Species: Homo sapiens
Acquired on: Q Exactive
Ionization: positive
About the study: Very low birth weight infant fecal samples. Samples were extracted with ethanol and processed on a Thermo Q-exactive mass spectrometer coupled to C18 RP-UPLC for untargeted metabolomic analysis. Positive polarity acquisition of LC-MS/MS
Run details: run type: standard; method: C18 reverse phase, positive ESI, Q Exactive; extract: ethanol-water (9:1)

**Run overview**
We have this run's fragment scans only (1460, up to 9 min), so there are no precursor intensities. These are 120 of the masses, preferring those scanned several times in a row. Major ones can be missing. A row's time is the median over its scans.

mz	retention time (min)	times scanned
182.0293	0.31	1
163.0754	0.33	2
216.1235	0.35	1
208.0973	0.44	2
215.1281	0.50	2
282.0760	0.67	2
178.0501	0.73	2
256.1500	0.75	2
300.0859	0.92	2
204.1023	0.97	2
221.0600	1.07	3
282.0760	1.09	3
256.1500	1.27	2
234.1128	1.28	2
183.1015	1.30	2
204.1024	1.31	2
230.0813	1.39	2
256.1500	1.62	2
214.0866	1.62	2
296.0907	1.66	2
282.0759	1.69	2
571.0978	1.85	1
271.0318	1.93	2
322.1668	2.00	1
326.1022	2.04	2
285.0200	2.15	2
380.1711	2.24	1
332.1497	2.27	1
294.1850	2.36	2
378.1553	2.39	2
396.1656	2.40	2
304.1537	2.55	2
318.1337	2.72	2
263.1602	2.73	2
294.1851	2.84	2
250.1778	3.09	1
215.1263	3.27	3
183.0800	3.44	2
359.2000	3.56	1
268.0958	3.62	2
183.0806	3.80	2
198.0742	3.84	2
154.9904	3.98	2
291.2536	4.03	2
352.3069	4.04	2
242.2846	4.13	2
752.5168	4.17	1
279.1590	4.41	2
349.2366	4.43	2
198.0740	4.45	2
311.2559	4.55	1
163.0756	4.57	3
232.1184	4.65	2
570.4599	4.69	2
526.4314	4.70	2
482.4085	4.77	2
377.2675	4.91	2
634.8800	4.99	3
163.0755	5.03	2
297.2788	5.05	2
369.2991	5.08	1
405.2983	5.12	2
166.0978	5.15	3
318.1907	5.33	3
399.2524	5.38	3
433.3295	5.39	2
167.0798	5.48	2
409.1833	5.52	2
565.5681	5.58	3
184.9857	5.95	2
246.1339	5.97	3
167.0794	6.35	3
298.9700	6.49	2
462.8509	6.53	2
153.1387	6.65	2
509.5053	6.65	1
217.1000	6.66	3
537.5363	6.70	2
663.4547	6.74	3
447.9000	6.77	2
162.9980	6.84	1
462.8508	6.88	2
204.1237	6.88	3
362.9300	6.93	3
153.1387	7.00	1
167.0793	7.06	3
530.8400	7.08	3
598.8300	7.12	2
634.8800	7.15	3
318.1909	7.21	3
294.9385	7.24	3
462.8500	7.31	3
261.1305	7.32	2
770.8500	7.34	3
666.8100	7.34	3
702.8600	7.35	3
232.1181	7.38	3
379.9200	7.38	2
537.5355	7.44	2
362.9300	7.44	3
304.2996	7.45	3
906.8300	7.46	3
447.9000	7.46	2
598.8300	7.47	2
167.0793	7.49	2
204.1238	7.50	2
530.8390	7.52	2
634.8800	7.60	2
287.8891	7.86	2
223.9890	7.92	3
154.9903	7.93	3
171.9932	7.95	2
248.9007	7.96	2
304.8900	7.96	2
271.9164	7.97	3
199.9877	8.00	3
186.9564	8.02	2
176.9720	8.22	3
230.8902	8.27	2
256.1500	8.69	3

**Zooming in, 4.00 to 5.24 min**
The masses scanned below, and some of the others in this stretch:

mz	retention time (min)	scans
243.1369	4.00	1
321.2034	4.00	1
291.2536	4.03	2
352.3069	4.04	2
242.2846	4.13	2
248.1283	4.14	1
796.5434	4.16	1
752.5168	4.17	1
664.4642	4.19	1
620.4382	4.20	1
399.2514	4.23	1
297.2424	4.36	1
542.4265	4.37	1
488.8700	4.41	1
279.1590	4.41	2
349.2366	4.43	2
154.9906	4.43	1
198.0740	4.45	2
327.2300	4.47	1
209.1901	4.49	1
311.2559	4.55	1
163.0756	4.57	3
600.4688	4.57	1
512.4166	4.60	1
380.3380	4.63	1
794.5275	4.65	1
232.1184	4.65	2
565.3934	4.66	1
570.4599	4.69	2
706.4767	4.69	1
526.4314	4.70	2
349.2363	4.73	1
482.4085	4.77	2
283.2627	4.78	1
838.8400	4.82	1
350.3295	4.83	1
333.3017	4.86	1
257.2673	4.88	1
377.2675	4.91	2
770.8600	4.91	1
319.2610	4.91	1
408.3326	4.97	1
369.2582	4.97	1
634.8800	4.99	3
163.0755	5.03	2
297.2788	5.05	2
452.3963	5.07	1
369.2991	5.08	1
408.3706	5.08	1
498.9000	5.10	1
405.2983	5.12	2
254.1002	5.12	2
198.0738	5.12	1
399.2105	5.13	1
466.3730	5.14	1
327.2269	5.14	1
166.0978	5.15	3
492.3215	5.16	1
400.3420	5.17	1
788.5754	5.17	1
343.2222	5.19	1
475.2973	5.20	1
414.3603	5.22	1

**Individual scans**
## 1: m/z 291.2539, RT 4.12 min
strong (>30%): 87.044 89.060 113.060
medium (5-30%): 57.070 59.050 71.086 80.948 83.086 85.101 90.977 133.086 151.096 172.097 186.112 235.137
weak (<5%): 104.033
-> C16H35O4+; most likely C16H34O4 as [M+H]+. No structure assigned. Class: Organooxygen compounds.
Peaks:
57.070 C4H9+
59.050 C3H7O+
71.086 C5H11+
83.086 C6H11+
85.101 C6H13+
87.044 C4H7O2+
113.060 C6H9O2+
151.096 C6H15O4+
Possible structures for C16H34O4 [M+H]+ (probability):
2-[2-(2-decoxyethoxy)ethoxy]ethanol, CCCCCCCCCCOCCOCCOCCO: 0.44
none of these: 0.56

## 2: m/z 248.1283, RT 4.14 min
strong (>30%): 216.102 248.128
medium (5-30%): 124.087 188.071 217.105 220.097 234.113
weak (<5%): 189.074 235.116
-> C14H18NO3+; most likely C14H17NO3 as [M+H]+. No structure assigned.
Peaks:
188.071 C11H10NO2+
216.102 C13H14NO2+
220.097 C12H14NO3+
234.113 C13H16NO3+
248.128 precursor

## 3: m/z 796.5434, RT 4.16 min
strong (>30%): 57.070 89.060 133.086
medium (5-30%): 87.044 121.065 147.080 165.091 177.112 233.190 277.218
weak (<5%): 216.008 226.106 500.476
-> C40H78NO14+; most likely C40H74O14 as [M+NH4]+. No structure assigned. Class: Benzene and substituted derivatives.
Peaks:
57.070 C4H9+
87.044 C4H7O2+
89.060 C4H9O2+
121.065 C8H9O+
133.086 C6H13O3+
147.080 C10H11O+
165.091 C10H13O2+
177.112 C8H17O4+
233.190 C16H25O+
277.218 C18H29O2+
Possible structures for C40H74O14 [M+NH4]+ (probability):
Triton X-100.13, CC(C)(C)CC(C)(C)c1ccc(OCCOCCOCCOCCOCCOCCOCCOCCOCCOCCOCCOCCOCCO)cc1: 0.48
CCCCCCCCc1ccc(OCCOCCOCCOCCOCCOCCOCCOCCOCCOCCOCCOCCOCCO)cc1: 0.15
none of these: 0.37

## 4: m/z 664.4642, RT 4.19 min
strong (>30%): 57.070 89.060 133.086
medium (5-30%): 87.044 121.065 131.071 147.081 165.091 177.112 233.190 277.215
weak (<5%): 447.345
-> C34H66NO11+; most likely C34H62O11 as [M+NH4]+. No structure assigned.
Peaks:
57.070 C4H9+
87.044 C4H7O2+
89.060 C4H9O2+
121.065 C8H9O+
131.071 C6H11O3+
133.086 C6H13O3+
147.081 C10H11O+
165.091 C10H13O2+
177.112 C8H17O4+
233.190 C16H25O+
277.215 C18H29O2+
Possible structures for C34H62O11 [M+NH4]+ (probability):
Oxtoxynol-10, CC(C)(C)CC(C)(C)c1ccc(OCCOCCOCCOCCOCCOCCOCCOCCOCCOCCO)cc1: 0.48
CCCCCCCCc1ccc(OCCOCCOCCOCCOCCOCCOCCOCCOCCOCCO)cc1: 0.10
none of these: 0.42

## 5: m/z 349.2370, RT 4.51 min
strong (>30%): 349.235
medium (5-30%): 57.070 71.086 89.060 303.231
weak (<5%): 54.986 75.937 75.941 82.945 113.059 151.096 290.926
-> Composition C21H33O4+; not identified further.
Peaks:
57.070 C4H9+
71.086 C5H11+
113.059 C6H9O2+
151.096 C6H15O4+
303.231 C20H31O2+
349.235 precursor

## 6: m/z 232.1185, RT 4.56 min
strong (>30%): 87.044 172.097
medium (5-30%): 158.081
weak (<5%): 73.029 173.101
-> C10H18NO5+; most likely C10H17NO5 as [M+H]+. No structure assigned. Class: Carboxylic acids and derivatives.
Peaks:
73.029 C3H5O2+
87.044 C4H7O2+
158.081 C7H12NO3+
172.097 C8H14NO3+
Possible structures for C10H17NO5 [M+H]+ (probability):
2-[acetyl(2-acetyloxyethyl)amino]ethyl acetate, CC(=O)OCCN(CCOC(C)=O)C(C)=O: 0.32
none of these: 0.68

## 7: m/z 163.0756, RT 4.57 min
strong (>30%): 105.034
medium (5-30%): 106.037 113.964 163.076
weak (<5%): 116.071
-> Composition C10H11O2+; not identified further.
Peaks:
105.034 C7H5O+
163.076 precursor
Possible structures for C10H10O2 [M+H]+ (probability):
Benzoylacetone, CC(=O)CC(=O)c1ccccc1: 0.30
Allyl benzoate, C=CCOC(=O)c1ccccc1: 0.10
none of these: 0.60

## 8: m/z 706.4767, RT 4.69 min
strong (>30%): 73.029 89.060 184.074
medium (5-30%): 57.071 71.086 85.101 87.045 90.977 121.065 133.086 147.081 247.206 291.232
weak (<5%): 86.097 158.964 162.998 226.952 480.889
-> [M+H]+ of PC O-32:7, C40H68NO7P (rule-based lipid annotation).
Peaks:
57.071 C4H9+
71.086 C5H11+
73.029 C3H5O2+
85.101 C6H13+
86.097 C5H12N+
87.045 C4H7O2+
121.065 C8H9O+
147.081 C10H11O+
184.074 C5H15NO4P+
247.206 C17H27O+
291.232 C19H31O2+

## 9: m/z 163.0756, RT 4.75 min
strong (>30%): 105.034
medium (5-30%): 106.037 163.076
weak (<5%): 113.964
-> Composition C10H11O2+; not identified further.
Peaks:
105.034 C7H5O+
163.076 precursor
Possible structures for C10H10O2 [M+H]+ (probability):
Benzoylacetone, CC(=O)CC(=O)c1ccccc1: 0.48
Allyl benzoate, C=CCOC(=O)c1ccccc1: 0.10
none of these: 0.42

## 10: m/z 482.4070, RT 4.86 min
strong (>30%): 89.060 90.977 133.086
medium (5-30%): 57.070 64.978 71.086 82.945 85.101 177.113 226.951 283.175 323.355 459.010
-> C25H56NO7+; most likely C25H52O7 as [M+NH4]+. No structure assigned. Class: Organooxygen compounds.
Peaks:
57.070 C4H9+
71.086 C5H11+
85.101 C6H13+
283.175 C12H27O7+

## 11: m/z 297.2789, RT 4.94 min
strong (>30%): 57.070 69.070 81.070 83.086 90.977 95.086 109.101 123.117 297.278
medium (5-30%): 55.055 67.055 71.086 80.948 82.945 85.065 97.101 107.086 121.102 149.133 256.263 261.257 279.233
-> C19H37O2+; most likely C19H36O2 as [M+H]+. No structure assigned.
Peaks:
55.055 C4H7+
57.070 C4H9+
67.055 C5H7+
69.070 C5H9+
71.086 C5H11+
81.070 C6H9+
83.086 C6H11+
85.065 C5H9O+
95.086 C7H11+
97.101 C7H13+
107.086 C8H11+
109.101 C8H13+
121.102 C9H13+
123.117 C9H15+
149.133 C11H17+
261.257 C19H33+
297.278 precursor

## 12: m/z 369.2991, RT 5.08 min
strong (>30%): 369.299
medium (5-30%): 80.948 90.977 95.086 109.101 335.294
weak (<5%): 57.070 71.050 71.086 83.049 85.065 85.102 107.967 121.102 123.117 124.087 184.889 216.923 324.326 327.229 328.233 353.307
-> Ion formula probably C22H41O4+. This scan alone may not settle the call.

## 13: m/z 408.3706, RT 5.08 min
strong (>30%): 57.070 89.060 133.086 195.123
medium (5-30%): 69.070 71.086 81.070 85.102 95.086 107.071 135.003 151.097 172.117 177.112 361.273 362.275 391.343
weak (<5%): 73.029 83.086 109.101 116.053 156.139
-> Tentatively 2-[2-[2-(2-tetradecoxyethoxy)ethoxy]ethoxy]ethanol, CCCCCCCCCCCCCCOCCOCCOCCOCCO or a related isomer (C22H46O5, [M+NH4]+). Class: Organooxygen compounds.
Peaks:
57.070 C4H9+
69.070 C5H9+
71.086 C5H11+
73.029 C3H5O2+
81.070 C6H9+
83.086 C6H11+
85.102 C6H13+
95.086 C7H11+
107.071 C4H11O3+
109.101 C8H13+
151.097 C6H15O4+
156.139 C9H18NO+
195.123 C8H19O5+
391.343 C22H47O5+

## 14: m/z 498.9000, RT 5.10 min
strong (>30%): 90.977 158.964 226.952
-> Likely salt cluster ion.

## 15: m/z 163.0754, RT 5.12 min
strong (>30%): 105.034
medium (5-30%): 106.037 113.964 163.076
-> C10H11O2+; most likely C10H10O2 as [M+H]+. No structure assigned. This scan alone may not settle the call.
Peaks:
105.034 C7H5O+
163.076 precursor
Possible structures for C10H10O2 [M+H]+ (probability):
Allyl benzoate, C=CCOC(=O)c1ccccc1: 0.28
Benzoylacetone, CC(=O)CC(=O)c1ccccc1: 0.07
1-(7-methoxycyclohepta-1,3,4,6-tetraen-1-yl)ethanone, COC1=CC=C=CC=C1C(C)=O: 0.05
none of these: 0.60

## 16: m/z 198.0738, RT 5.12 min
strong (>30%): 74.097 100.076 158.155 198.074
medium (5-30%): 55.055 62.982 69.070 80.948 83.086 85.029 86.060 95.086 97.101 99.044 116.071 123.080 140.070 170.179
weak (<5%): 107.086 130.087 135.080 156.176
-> Fragments with one fitting formula: 116.071 C5H10NO2+, 86.060 C4H8NO+, 85.029 C4H5O2+, 74.097 C4H12N+, 69.070 C5H9+, 55.055 C4H7+.

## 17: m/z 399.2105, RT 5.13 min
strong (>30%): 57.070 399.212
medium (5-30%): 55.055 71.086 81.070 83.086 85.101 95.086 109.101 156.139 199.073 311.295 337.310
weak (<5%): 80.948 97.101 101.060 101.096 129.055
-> Fragments with one fitting formula: 109.101 C8H13+, 95.086 C7H11+, 85.101 C6H13+, 83.086 C6H11+, 81.070 C6H9+, 71.086 C5H11+, 57.070 C4H9+, 55.055 C4H7+.

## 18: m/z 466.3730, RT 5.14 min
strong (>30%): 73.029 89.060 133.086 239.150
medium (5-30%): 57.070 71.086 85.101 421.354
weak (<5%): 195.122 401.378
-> C24H52NO7+; most likely C24H48O7 as [M+NH4]+. No structure assigned. This scan alone may not settle the call.
Peaks:
57.070 C4H9+
71.086 C5H11+
73.029 C3H5O2+
85.101 C6H13+
195.122 C8H19O5+
239.150 C10H23O6+
421.354 C23H49O6+
Possible structures for C24H48O7 [M+NH4]+ (probability):
CCCCCCCCCCCCCC(=O)OCCOCCOCCOCCOCCO: 0.31
none of these: 0.69

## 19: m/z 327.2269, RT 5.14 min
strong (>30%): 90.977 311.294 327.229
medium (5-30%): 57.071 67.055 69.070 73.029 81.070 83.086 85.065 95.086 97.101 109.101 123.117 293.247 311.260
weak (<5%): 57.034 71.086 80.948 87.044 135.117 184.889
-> Fragments with one fitting formula: 135.117 C10H15+, 123.117 C9H15+, 109.101 C8H13+, 97.101 C7H13+, 95.086 C7H11+, 87.044 C4H7O2+, 83.086 C6H11+, 81.070 C6H9+, 73.029 C3H5O2+, 71.086 C5H11+, 69.070 C5H9+, 67.055 C5H7+, 57.071 C4H9+, 57.034 C3H5O+.

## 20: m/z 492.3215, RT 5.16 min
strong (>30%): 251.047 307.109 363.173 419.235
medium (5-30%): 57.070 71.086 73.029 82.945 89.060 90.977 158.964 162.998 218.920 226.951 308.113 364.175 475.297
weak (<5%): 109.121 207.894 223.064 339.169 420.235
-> [M+NH4]+ of C28H43O4P; best candidate, uncertain: bis(2,4-ditert-butylphenyl) hydrogen phosphate, CC(C)(C)c1ccc(OP(=O)(O)Oc2ccc(C(C)(C)C)cc2C(C)(C)C)c(C(C)(C)C)c1. Class: Organic phosphoric acids and derivatives.
Peaks:
57.070 C4H9+
71.086 C5H11+
251.047 C12H12O4P+
307.109 C16H20O4P+
363.173 C20H28O4P+
419.235 C24H36O4P+
475.297 C28H44O4P+
Possible structures for C28H43O4P [M+NH4]+ (probability):
bis(2,4-ditert-butylphenyl) hydrogen phosphate, CC(C)(C)c1ccc(OP(=O)(O)Oc2ccc(C(C)(C)C)cc2C(C)(C)C)c(C(C)(C)C)c1: 0.62
bis(2,6-ditert-butylphenyl) hydrogen phosphate, CC(C)(C)c1cccc(C(C)(C)C)c1OP(=O)(O)Oc1c(C(C)(C)C)cccc1C(C)(C)C: 0.04
bis(3,5-ditert-butylphenyl) hydrogen phosphate, CC(C)(C)c1cc(OP(=O)(O)Oc2cc(C(C)(C)C)cc(C(C)(C)C)c2)cc(C(C)(C)C)c1: 0.03
none of these: 0.31

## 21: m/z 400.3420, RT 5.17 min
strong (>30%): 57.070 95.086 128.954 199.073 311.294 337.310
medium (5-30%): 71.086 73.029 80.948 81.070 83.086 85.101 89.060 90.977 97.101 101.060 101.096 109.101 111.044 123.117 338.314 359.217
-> Formula candidates: C23H46NO4+ 0.39. Fragments with one fitting formula: 123.117 C9H15+, 109.101 C8H13+, 97.101 C7H13+, 95.086 C7H11+, 89.060 C4H9O2+, 85.101 C6H13+, 83.086 C6H11+, 81.070 C6H9+, 73.029 C3H5O2+, 71.086 C5H11+, 57.070 C4H9+.

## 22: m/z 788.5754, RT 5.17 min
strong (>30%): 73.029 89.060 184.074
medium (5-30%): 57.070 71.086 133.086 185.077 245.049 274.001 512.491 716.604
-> Ion formula probably C43H83NO9P+.
Peaks:
57.070 C4H9+
71.086 C5H11+
73.029 C3H5O2+
184.074 C5H15NO4P+

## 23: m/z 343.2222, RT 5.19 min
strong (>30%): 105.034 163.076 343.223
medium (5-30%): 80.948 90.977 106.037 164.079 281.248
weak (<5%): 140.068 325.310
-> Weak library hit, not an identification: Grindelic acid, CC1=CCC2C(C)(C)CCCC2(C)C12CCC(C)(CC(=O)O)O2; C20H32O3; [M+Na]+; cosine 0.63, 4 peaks. Formula candidates: C17H31N2O5+ 0.18.

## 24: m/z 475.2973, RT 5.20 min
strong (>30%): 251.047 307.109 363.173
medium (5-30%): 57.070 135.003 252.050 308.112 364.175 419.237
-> Elutes with scan 20, and together they fit one molecule, C28H43O4P, as [M+NH4]+ there and [M+H]+ here. So this ion is probably C28H44O4P+.
Peaks:
57.070 C4H9+
251.047 C12H12O4P+
307.109 C16H20O4P+
363.173 C20H28O4P+
419.237 C24H36O4P+

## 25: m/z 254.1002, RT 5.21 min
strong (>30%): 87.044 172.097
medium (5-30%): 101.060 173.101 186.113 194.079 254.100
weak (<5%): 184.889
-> [M+Na]+ of C10H17NO5; best candidate, uncertain: 2-[acetyl(2-acetyloxyethyl)amino]ethyl acetate, CC(=O)OCCN(CCOC(C)=O)C(C)=O. Class: Carboxylic acids and derivatives.
Peaks:
87.044 C4H7O2+
101.060 C5H9O2+
172.097 C8H14NO3+
186.113 C9H16NO3+
194.079 C8H13NNaO3+
254.100 precursor
Possible structures for C10H17NO5 [M+Na]+ (probability):
2-[acetyl(2-acetyloxyethyl)amino]ethyl acetate, CC(=O)OCCN(CCOC(C)=O)C(C)=O: 0.65
none of these: 0.35

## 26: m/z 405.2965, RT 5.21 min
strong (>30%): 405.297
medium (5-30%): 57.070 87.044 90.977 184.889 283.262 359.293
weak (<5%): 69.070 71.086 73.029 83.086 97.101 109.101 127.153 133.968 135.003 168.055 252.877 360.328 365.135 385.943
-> Ion formula probably C23H42NaO4+. Another ion of the same compound would help confirm this.
Peaks:
57.070 C4H9+
69.070 C5H9+
71.086 C5H11+
73.029 C3H5O2+
83.086 C6H11+
87.044 C4H7O2+
97.101 C7H13+
109.101 C8H13+
283.262 C18H35O2+
359.293 C22H40NaO2+
405.297 precursor

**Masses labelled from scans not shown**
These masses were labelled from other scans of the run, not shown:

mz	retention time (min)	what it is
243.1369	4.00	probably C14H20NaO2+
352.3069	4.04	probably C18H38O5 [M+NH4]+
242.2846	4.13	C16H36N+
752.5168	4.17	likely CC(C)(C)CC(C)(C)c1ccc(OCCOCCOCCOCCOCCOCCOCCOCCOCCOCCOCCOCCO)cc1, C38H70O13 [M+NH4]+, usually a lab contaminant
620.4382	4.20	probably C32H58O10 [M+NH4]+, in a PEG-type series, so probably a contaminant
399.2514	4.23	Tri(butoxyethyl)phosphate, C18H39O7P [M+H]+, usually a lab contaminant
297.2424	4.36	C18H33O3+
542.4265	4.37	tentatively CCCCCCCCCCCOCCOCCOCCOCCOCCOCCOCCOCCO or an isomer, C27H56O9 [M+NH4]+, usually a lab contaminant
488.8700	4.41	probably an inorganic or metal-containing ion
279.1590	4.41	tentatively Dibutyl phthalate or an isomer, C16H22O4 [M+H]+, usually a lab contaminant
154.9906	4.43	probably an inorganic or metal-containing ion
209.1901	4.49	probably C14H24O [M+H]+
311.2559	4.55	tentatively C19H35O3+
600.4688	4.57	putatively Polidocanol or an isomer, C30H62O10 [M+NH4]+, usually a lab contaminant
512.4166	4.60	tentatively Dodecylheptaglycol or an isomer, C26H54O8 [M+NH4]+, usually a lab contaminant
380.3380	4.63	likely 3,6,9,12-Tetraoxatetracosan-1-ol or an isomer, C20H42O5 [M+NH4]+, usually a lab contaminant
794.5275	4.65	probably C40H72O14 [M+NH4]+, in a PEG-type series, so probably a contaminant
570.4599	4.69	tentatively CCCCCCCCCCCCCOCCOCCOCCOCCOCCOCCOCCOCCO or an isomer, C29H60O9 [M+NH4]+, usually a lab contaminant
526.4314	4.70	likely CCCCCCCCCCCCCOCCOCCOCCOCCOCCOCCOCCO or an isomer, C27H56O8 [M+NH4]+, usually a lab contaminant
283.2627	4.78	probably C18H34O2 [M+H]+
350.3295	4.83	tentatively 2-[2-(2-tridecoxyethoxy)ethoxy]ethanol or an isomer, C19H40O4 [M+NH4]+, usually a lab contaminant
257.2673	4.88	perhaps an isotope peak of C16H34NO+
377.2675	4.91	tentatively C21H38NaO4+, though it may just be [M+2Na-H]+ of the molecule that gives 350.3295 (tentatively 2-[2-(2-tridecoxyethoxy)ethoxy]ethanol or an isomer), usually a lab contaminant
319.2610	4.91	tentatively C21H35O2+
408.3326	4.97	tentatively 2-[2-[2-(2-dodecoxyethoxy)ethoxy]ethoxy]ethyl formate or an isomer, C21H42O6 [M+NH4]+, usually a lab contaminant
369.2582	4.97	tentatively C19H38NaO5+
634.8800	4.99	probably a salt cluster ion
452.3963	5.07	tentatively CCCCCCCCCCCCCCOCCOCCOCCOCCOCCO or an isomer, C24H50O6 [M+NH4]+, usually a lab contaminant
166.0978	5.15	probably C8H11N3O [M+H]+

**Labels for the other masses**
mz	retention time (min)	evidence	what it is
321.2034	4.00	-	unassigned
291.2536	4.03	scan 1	probably C16H34O4 [M+H]+
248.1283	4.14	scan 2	probably C14H17NO3 [M+H]+
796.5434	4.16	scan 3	probably C40H74O14 [M+NH4]+, in a PEG-type series, so probably a contaminant
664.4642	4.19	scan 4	probably C34H62O11 [M+NH4]+, in a PEG-type series, so probably a contaminant
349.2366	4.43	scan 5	C21H33O4+
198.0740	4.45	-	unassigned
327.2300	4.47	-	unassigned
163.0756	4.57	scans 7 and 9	C10H11O2+
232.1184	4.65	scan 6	probably C10H17NO5 [M+H]+
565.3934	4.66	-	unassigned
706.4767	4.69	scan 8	PC O-32:7, C40H68NO7P [M+H]+, though it lies in a PEG-type series
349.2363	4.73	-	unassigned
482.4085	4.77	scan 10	probably C25H52O7 [M+NH4]+, in a PEG-type series, so probably a contaminant
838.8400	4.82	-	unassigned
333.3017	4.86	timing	probably [M+H]+ of the molecule that gives 350.3295 (tentatively 2-[2-(2-tridecoxyethoxy)ethoxy]ethanol or an isomer), usually a lab contaminant
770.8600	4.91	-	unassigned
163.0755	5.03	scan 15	probably C10H10O2 [M+H]+
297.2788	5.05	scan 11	probably C19H36O2 [M+H]+
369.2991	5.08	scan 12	tentatively C22H41O4+
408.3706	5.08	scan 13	tentatively 2-[2-[2-(2-tetradecoxyethoxy)ethoxy]ethoxy]ethanol or an isomer, C22H46O5 [M+NH4]+, usually a lab contaminant
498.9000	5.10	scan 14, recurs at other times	probably a salt cluster ion (perhaps background, or a peak's tail)
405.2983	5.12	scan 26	tentatively C23H42NaO4+
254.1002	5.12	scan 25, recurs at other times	tentatively 2-[acetyl(2-acetyloxyethyl)amino]ethyl acetate, C10H17NO5 [M+Na]+, usually a lab contaminant (perhaps background, or a peak's tail)
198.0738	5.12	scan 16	unassigned
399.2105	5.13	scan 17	unassigned
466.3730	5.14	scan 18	probably C24H48O7 [M+NH4]+
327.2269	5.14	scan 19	unassigned
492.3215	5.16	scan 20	tentatively bis(2,4-ditert-butylphenyl) hydrogen phosphate, C28H43O4P [M+NH4]+, usually a lab contaminant
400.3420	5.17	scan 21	unassigned
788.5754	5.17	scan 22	tentatively C43H83NO9P+
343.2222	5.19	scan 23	unassigned
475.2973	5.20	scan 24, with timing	probably [M+H]+ of the molecule that gives 492.3215 (C28H43O4P), usually a lab contaminant
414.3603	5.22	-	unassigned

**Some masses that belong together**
- At 4.83 min, 2 masses probably come from one molecule, tentatively 2-[2-(2-tridecoxyethoxy)ethoxy]ethanol or an isomer (C19H40O4), usually a lab contaminant: 350.3295 [M+NH4]+ and 333.3017 [M+H]+.
- At 5.16 min, 2 masses probably come from one molecule, tentatively bis(2,4-ditert-butylphenyl) hydrogen phosphate (C28H43O4P), usually a lab contaminant: 492.3215 [M+NH4]+ and 475.2973 [M+H]+.